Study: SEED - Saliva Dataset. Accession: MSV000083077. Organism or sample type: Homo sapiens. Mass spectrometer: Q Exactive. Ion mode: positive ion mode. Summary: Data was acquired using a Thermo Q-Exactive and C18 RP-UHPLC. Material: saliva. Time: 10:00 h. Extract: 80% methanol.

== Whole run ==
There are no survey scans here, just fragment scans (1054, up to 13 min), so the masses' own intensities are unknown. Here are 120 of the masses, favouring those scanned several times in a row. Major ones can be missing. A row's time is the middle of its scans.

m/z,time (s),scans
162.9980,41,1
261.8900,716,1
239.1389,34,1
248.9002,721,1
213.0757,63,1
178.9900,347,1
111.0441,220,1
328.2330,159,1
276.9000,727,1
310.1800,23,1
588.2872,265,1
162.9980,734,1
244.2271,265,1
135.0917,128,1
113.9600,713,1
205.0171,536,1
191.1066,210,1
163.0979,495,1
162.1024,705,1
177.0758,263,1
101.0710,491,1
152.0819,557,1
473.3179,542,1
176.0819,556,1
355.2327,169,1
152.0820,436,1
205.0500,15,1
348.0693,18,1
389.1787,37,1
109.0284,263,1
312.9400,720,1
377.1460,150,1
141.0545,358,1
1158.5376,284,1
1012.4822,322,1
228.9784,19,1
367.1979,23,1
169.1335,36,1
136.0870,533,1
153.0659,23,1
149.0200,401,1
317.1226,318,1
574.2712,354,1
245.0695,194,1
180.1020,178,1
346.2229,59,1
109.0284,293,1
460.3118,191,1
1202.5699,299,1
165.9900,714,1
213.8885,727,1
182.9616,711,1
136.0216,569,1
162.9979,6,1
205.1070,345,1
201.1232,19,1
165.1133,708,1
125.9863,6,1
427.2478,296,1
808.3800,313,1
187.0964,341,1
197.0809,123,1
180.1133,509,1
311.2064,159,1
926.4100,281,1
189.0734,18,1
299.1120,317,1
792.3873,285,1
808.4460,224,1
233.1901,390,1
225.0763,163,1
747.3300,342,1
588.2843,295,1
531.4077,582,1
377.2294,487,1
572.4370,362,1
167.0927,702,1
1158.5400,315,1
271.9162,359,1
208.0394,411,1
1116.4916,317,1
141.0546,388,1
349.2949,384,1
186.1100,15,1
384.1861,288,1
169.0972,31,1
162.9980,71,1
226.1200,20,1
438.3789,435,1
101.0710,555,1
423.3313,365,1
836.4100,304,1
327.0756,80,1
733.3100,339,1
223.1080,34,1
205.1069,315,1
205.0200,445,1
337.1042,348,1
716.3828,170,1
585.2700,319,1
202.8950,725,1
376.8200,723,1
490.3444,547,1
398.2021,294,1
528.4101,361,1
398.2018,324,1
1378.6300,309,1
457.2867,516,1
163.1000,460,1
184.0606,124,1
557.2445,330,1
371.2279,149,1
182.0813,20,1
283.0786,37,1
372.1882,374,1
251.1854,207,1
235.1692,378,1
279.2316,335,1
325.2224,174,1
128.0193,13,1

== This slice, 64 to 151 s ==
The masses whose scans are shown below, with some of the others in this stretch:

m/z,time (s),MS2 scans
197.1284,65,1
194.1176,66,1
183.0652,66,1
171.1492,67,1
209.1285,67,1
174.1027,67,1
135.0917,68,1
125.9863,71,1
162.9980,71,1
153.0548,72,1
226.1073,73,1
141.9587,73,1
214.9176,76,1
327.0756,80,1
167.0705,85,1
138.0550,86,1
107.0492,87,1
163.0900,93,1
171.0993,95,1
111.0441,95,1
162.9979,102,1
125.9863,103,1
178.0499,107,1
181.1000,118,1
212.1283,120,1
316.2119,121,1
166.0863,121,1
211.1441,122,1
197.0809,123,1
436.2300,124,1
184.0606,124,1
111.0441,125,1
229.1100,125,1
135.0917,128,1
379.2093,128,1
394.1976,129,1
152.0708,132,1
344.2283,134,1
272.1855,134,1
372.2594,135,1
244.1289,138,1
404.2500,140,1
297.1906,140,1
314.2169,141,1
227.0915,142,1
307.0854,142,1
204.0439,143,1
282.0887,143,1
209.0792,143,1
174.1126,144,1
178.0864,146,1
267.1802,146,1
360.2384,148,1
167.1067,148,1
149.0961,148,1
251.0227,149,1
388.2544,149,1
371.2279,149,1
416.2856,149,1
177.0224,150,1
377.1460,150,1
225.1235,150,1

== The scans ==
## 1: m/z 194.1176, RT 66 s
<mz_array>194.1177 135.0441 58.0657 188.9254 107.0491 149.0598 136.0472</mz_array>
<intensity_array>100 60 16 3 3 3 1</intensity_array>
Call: Neutral losses: C3H9N to 135.0441. Tentatively (4-carboxyphenyl)methyl-trimethylazanium, C[N+](C)(C)Cc1ccc(C(=O)O)cc1 (C11H16NO2, [M]+).
Chance of each structure for C11H16NO2 [M]+:
57% (4-carboxyphenyl)methyl-trimethylazanium, C[N+](C)(C)Cc1ccc(C(=O)O)cc1
6% (3-carboxyphenyl)methyl-trimethylazanium, C[N+](C)(C)Cc1cccc(C(=O)O)c1
37% something else

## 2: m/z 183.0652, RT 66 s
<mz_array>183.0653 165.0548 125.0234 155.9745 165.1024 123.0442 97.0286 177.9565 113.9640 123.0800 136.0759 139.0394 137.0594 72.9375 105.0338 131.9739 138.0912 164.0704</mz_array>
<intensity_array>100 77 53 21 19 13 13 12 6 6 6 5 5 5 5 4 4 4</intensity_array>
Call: C9H11O4+; most likely C9H10O4 as [M+H]+. No structure assigned.

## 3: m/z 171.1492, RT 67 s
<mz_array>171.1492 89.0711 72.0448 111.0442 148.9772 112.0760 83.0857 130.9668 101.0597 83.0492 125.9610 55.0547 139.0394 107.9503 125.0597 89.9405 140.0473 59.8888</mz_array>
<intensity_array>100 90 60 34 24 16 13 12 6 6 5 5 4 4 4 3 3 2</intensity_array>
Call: Neutral losses: C3H9N to 112.0760. Tentatively 3-Cyclohexyl-1,1-dimethylurea, CN(C)C(=O)NC1CCCCC1 (C9H18N2O, [M+H]+).
Chance of each structure for C9H18N2O [M+H]+:
60% 3-Cyclohexyl-1,1-dimethylurea, CN(C)C(=O)NC1CCCCC1
3% N,N,4,4,6-pentamethyl-5,6-dihydro-1,3-oxazin-2-amine, CC1CC(C)(C)N=C(N(C)C)O1
37% something else

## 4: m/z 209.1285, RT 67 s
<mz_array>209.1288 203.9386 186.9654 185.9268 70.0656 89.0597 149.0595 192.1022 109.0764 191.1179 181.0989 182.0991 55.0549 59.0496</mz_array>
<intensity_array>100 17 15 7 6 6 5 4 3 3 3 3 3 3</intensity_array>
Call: Neutral losses: NH3 to 192.1022, H2O to 191.1179. Assigned product ions: 192.1022 C11H14NO2+, 191.1179 C11H15N2O+, 149.0595 C9H9O2+, 109.0764 C6H9N2+, 70.0656 C4H8N+, 55.0549 C4H7+. Tentative composition C11H17N2O2+.

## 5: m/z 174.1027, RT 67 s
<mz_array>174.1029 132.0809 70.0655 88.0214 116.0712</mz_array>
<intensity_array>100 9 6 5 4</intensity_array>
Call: Fragments: 132.0809 C9H10N+, 70.0655 C4H8N+. C10H12N3+; most likely C10H11N3 as [M+H]+. No structure assigned.
Chance of each structure:
37% 3,5,7,9a-tetrahydro-2H-imidazo[4,5-c]quinoline, C1=CC2C(=CC1)NC=C1NCN=C12 as [M+H]+
5% 4-Hydroxydebrisoquine, N=C(N)N1Cc2ccccc2C(O)C1 as [M+H-H2O]+
3% 3a,4,4a,9a-tetrahydro-1H-pyrazolo[4,3-b]quinoline, C1=CC2=CC3NN=CC3NC2C=C1 as [M+H]+
55% something else

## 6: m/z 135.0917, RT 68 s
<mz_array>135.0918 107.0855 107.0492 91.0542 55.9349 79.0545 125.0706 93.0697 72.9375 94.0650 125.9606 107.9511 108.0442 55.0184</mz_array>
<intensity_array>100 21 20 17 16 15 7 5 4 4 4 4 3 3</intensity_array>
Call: Fragments: 91.0542 C7H7+, 79.0545 C6H7+. Composition C8H11N2+; not identified further.

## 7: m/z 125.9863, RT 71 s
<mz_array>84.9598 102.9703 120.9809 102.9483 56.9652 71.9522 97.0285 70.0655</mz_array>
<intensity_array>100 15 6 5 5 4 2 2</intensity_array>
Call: Reads as calcium adduct ion (CaC3H4NO2+).

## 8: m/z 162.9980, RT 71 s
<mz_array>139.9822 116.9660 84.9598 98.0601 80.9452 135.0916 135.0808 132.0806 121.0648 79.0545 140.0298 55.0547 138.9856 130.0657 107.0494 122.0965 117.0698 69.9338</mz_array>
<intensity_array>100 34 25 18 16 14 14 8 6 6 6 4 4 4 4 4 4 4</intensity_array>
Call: Reads as inorganic or metal-containing ion.

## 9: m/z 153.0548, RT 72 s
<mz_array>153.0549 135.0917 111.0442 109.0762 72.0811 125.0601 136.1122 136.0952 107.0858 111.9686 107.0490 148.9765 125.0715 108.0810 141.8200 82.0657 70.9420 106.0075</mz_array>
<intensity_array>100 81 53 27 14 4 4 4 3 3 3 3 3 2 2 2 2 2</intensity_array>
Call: Neutral losses: C2H2O to 111.0442. Composition C8H9O3+; not identified further.

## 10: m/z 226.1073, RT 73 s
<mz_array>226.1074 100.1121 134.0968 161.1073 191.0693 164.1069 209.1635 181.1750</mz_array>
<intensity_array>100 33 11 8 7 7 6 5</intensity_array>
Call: Neutral losses: H2O + NH3 to 191.0693. C11H16NO4+; most likely C11H15NO4 as [M+H]+. No structure assigned.

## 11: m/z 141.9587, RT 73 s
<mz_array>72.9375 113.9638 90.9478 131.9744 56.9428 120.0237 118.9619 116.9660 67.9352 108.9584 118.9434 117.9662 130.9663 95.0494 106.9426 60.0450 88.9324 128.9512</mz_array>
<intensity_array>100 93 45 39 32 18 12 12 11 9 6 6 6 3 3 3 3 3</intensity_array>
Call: Reads as inorganic or metal-containing ion.

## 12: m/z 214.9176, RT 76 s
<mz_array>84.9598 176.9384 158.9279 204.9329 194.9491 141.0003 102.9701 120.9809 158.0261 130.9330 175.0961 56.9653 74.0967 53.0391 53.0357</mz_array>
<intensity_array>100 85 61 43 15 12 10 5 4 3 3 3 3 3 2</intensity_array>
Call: Reads as inorganic or metal-containing ion.

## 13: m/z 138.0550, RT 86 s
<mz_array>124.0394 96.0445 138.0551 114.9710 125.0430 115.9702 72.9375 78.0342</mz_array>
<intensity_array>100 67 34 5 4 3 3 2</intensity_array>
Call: Composition C7H8NO2+; not identified further. Likely class: Pyridines and derivatives.

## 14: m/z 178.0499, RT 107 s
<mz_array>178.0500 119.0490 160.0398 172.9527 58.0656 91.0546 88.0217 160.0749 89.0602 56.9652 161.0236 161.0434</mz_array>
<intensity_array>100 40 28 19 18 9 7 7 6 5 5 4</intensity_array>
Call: Composition C9H8NO3+; not identified further.

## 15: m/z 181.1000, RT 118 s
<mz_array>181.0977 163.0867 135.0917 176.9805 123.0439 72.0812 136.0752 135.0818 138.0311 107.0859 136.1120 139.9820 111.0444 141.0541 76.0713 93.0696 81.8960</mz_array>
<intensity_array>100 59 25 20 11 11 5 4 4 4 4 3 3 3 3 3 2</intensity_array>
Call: Fragments: 163.0867 C9H11N2O+, 135.0917 C8H11N2+. Composition C9H13N2O2+; not identified further.

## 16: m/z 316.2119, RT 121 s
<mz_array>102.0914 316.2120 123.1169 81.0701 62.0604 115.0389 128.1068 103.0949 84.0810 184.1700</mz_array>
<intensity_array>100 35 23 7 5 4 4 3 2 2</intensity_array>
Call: Fragments: 123.1169 C9H15+, 102.0914 C5H12NO+. C16H30NO5+; most likely C16H29NO5 as [M+H]+. No structure assigned. Likely class: Fatty Acyls.
Chance of each structure for C16H29NO5 [M+H]+:
11% COC(=O)CCC(=O)OCCN1C(C)(C)CC(O)CC1(C)C
3% CC1(C)CC(OC(=O)CCCC(=O)O)CC(C)(C)N1CCO (in silico)
3% COC(=O)CCC(=O)OC1CC(C)(C)N(CCO)C(C)(C)C1 (in silico)
83% something else

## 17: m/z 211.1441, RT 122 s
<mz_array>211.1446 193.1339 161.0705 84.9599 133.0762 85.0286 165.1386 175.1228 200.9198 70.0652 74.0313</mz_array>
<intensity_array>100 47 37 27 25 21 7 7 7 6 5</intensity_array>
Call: Assigned ions: 193.1339 C11H17N2O+, 133.0762 C8H9N2+. Composition C11H19N2O2+; not identified further.

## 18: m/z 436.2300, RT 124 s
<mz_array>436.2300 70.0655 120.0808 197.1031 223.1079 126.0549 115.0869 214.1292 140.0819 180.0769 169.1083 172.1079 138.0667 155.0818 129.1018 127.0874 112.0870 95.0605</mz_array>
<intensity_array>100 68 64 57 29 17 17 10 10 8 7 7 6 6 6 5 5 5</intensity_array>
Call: C19H30N7O5+; most likely C19H29N7O5 as [M+H]+. No structure assigned. Likely class: Polypeptides.

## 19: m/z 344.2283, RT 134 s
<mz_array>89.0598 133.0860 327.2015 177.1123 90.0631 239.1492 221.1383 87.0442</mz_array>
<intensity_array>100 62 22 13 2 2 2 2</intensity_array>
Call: C14H30O8, seen as [M+NH4]+; assigned to heptaethylene glycol, OCCOCCOCCOCCOCCOCCOCCO. Likely class: Organooxygen compounds.
Chance of each structure for C14H30O8 [M+NH4]+:
96% heptaethylene glycol, OCCOCCOCCOCCOCCOCCOCCO
4% something else

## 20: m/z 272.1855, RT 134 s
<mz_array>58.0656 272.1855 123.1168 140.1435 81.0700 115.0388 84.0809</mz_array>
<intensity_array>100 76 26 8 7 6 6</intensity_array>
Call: C14H26NO4+; most likely C14H25NO4 as [M+H]+. No structure assigned. Likely class: Fatty Acyls.
Chance of each structure for C14H25NO4 [M+H]+:
25% COC(=O)CCC(=O)OC1CC(C)(C)NC(C)(C)C1
23% CC1(C)CC(OC(=O)CCCC(=O)O)CC(C)(C)N1
4% CC(CC(=O)OC1CC(C)(C)NC(C)(C)C1)C(=O)O
48% something else

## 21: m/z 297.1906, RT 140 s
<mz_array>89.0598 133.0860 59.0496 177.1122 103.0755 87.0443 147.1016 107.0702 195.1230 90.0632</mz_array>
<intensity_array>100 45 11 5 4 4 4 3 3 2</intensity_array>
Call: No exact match. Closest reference: Tetraethyleneglycol monobutyl ether, CCCCOCCOCCOCCOCCO ([M+H]+ 251.1853), shifted by +46.0055 (+CH2O2). So [M+H]+ of C13H28O7. Treat the relationship as a lead only.

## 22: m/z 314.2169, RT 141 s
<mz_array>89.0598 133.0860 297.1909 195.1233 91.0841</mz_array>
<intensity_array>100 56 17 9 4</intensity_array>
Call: Elutes with scan 21, and together they fit one molecule, C13H28O7, as [M+H]+ there and [M+NH4]+ here. So this ion is probably C13H32NO7+.
Chance of each structure for C13H28O7 [M+NH4]+:
48% hexaethylene glycol monomethyl ether, COCCOCCOCCOCCOCCOCCO
10% OCCCOCCOCCOCCOCCOCCO
42% something else

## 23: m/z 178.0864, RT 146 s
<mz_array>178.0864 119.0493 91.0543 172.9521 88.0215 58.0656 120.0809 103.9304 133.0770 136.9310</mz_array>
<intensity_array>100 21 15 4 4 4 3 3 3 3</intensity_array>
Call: Composition C10H12NO2+; not identified further.
Chance of each structure for C10H13NO3 [M+H-H2O]+:
28% N-Acetyldopamine, CC(=O)NCCc1ccc(O)c(O)c1
72% something else

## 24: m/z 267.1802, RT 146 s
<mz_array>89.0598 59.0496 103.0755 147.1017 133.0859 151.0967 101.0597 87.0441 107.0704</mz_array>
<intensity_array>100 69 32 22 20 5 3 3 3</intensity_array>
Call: C12H27O6+; most likely C12H26O6 as [M+H]+. No structure assigned. Likely class: Organooxygen compounds.
Chance of each structure for C12H26O6 [M+H]+:
8% CC(O)COCCOCCOCCOCC(C)O
5% CC(CO)OCCOCCOCCOC(C)CO
5% OCCCOCCOCCOCCOCCCO
4% CC(CO)OCC(C)OCCOCCOCCO (in silico)
3% CC(O)COC(C)COCCOCCOCCO (in silico)
75% something else

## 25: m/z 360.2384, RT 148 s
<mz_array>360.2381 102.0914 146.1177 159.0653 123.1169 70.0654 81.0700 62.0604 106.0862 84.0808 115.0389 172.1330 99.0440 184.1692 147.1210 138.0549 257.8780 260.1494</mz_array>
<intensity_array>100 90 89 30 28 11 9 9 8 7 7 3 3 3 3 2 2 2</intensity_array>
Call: Composition C18H34NO6+; not identified further.

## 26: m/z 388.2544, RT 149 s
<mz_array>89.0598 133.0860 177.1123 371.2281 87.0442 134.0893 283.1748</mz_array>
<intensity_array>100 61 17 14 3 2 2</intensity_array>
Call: C16H34O9, seen as [M+NH4]+; assigned to Octaethylene glycol, OCCOCCOCCOCCOCCOCCOCCOCCO. Likely class: Organooxygen compounds.
Chance of each structure for C16H34O9 [M+NH4]+:
90% Octaethylene glycol, OCCOCCOCCOCCOCCOCCOCCOCCO
10% something else

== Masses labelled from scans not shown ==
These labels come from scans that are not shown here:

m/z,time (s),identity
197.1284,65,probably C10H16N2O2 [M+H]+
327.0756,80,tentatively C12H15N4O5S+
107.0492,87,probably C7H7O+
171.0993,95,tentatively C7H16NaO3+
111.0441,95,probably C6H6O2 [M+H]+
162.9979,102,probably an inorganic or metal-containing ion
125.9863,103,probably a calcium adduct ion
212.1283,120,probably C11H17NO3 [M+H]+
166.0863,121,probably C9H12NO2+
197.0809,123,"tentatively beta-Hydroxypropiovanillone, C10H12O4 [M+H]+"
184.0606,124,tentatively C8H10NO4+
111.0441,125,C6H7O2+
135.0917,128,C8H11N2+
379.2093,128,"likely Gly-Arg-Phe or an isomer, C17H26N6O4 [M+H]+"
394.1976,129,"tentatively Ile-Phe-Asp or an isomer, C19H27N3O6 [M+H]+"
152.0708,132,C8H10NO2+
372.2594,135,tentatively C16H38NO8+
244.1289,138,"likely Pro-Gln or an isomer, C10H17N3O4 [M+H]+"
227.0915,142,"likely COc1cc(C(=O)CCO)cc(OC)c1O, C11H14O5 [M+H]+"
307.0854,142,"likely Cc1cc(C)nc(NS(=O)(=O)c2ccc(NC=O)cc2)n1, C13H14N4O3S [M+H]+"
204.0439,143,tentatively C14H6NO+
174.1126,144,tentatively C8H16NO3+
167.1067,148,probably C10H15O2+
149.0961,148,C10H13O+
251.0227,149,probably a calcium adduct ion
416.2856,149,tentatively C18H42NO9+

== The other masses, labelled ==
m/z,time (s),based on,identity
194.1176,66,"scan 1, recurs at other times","tentatively (4-carboxyphenyl)methyl-trimethylazanium, C11H16NO2 [M]+, usually a lab contaminant (perhaps background, or a peak's tail)"
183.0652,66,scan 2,probably C9H10O4 [M+H]+
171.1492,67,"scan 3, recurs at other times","tentatively 3-Cyclohexyl-1,1-dimethylurea, C9H18N2O [M+H]+ (perhaps background, or a peak's tail)"
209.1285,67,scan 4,tentatively C11H17N2O2+
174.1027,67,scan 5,probably C10H11N3 [M+H]+
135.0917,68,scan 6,probably C8H11N2+
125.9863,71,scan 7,probably a calcium adduct ion
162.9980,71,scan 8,probably an inorganic or metal-containing ion
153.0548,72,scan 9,probably C8H9O3+
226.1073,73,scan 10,probably C11H15NO4 [M+H]+
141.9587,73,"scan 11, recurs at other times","probably an inorganic or metal-containing ion (perhaps background, or a peak's tail)"
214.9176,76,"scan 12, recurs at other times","probably an inorganic or metal-containing ion (perhaps background, or a peak's tail)"
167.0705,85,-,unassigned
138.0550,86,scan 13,C7H8NO2+
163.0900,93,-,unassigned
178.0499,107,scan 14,C9H8NO3+
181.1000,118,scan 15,C9H13N2O2+
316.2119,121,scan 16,probably C16H29NO5 [M+H]+
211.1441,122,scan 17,C11H19N2O2+
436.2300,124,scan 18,probably C19H29N7O5 [M+H]+
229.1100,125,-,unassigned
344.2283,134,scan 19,"heptaethylene glycol, C14H30O8 [M+NH4]+, usually a lab contaminant"
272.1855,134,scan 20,probably C14H25NO4 [M+H]+
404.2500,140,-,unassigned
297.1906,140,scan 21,probably C13H28O7 [M+H]+
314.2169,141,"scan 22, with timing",probably [M+NH4]+ of the molecule that gives 297.1906 (C13H28O7)
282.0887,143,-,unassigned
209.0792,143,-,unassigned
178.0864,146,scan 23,C10H12NO2+
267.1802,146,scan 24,probably C12H26O6 [M+H]+
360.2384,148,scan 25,C18H34NO6+
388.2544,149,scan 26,"Octaethylene glycol, C16H34O9 [M+NH4]+, usually a lab contaminant"
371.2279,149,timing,"probably [M+H]+ of the molecule that gives 388.2544 (Octaethylene glycol), usually a lab contaminant"
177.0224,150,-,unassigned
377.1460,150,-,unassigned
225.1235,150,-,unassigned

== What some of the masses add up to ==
- At 140 s, 2 masses probably come from one molecule, C13H28O7: 297.1906 [M+H]+ and 314.2169 [M+NH4]+.
- At 149 s, 2 masses probably come from one molecule, Octaethylene glycol (C16H34O9), usually a lab contaminant: 388.2544 [M+NH4]+ and 371.2279 [M+H]+.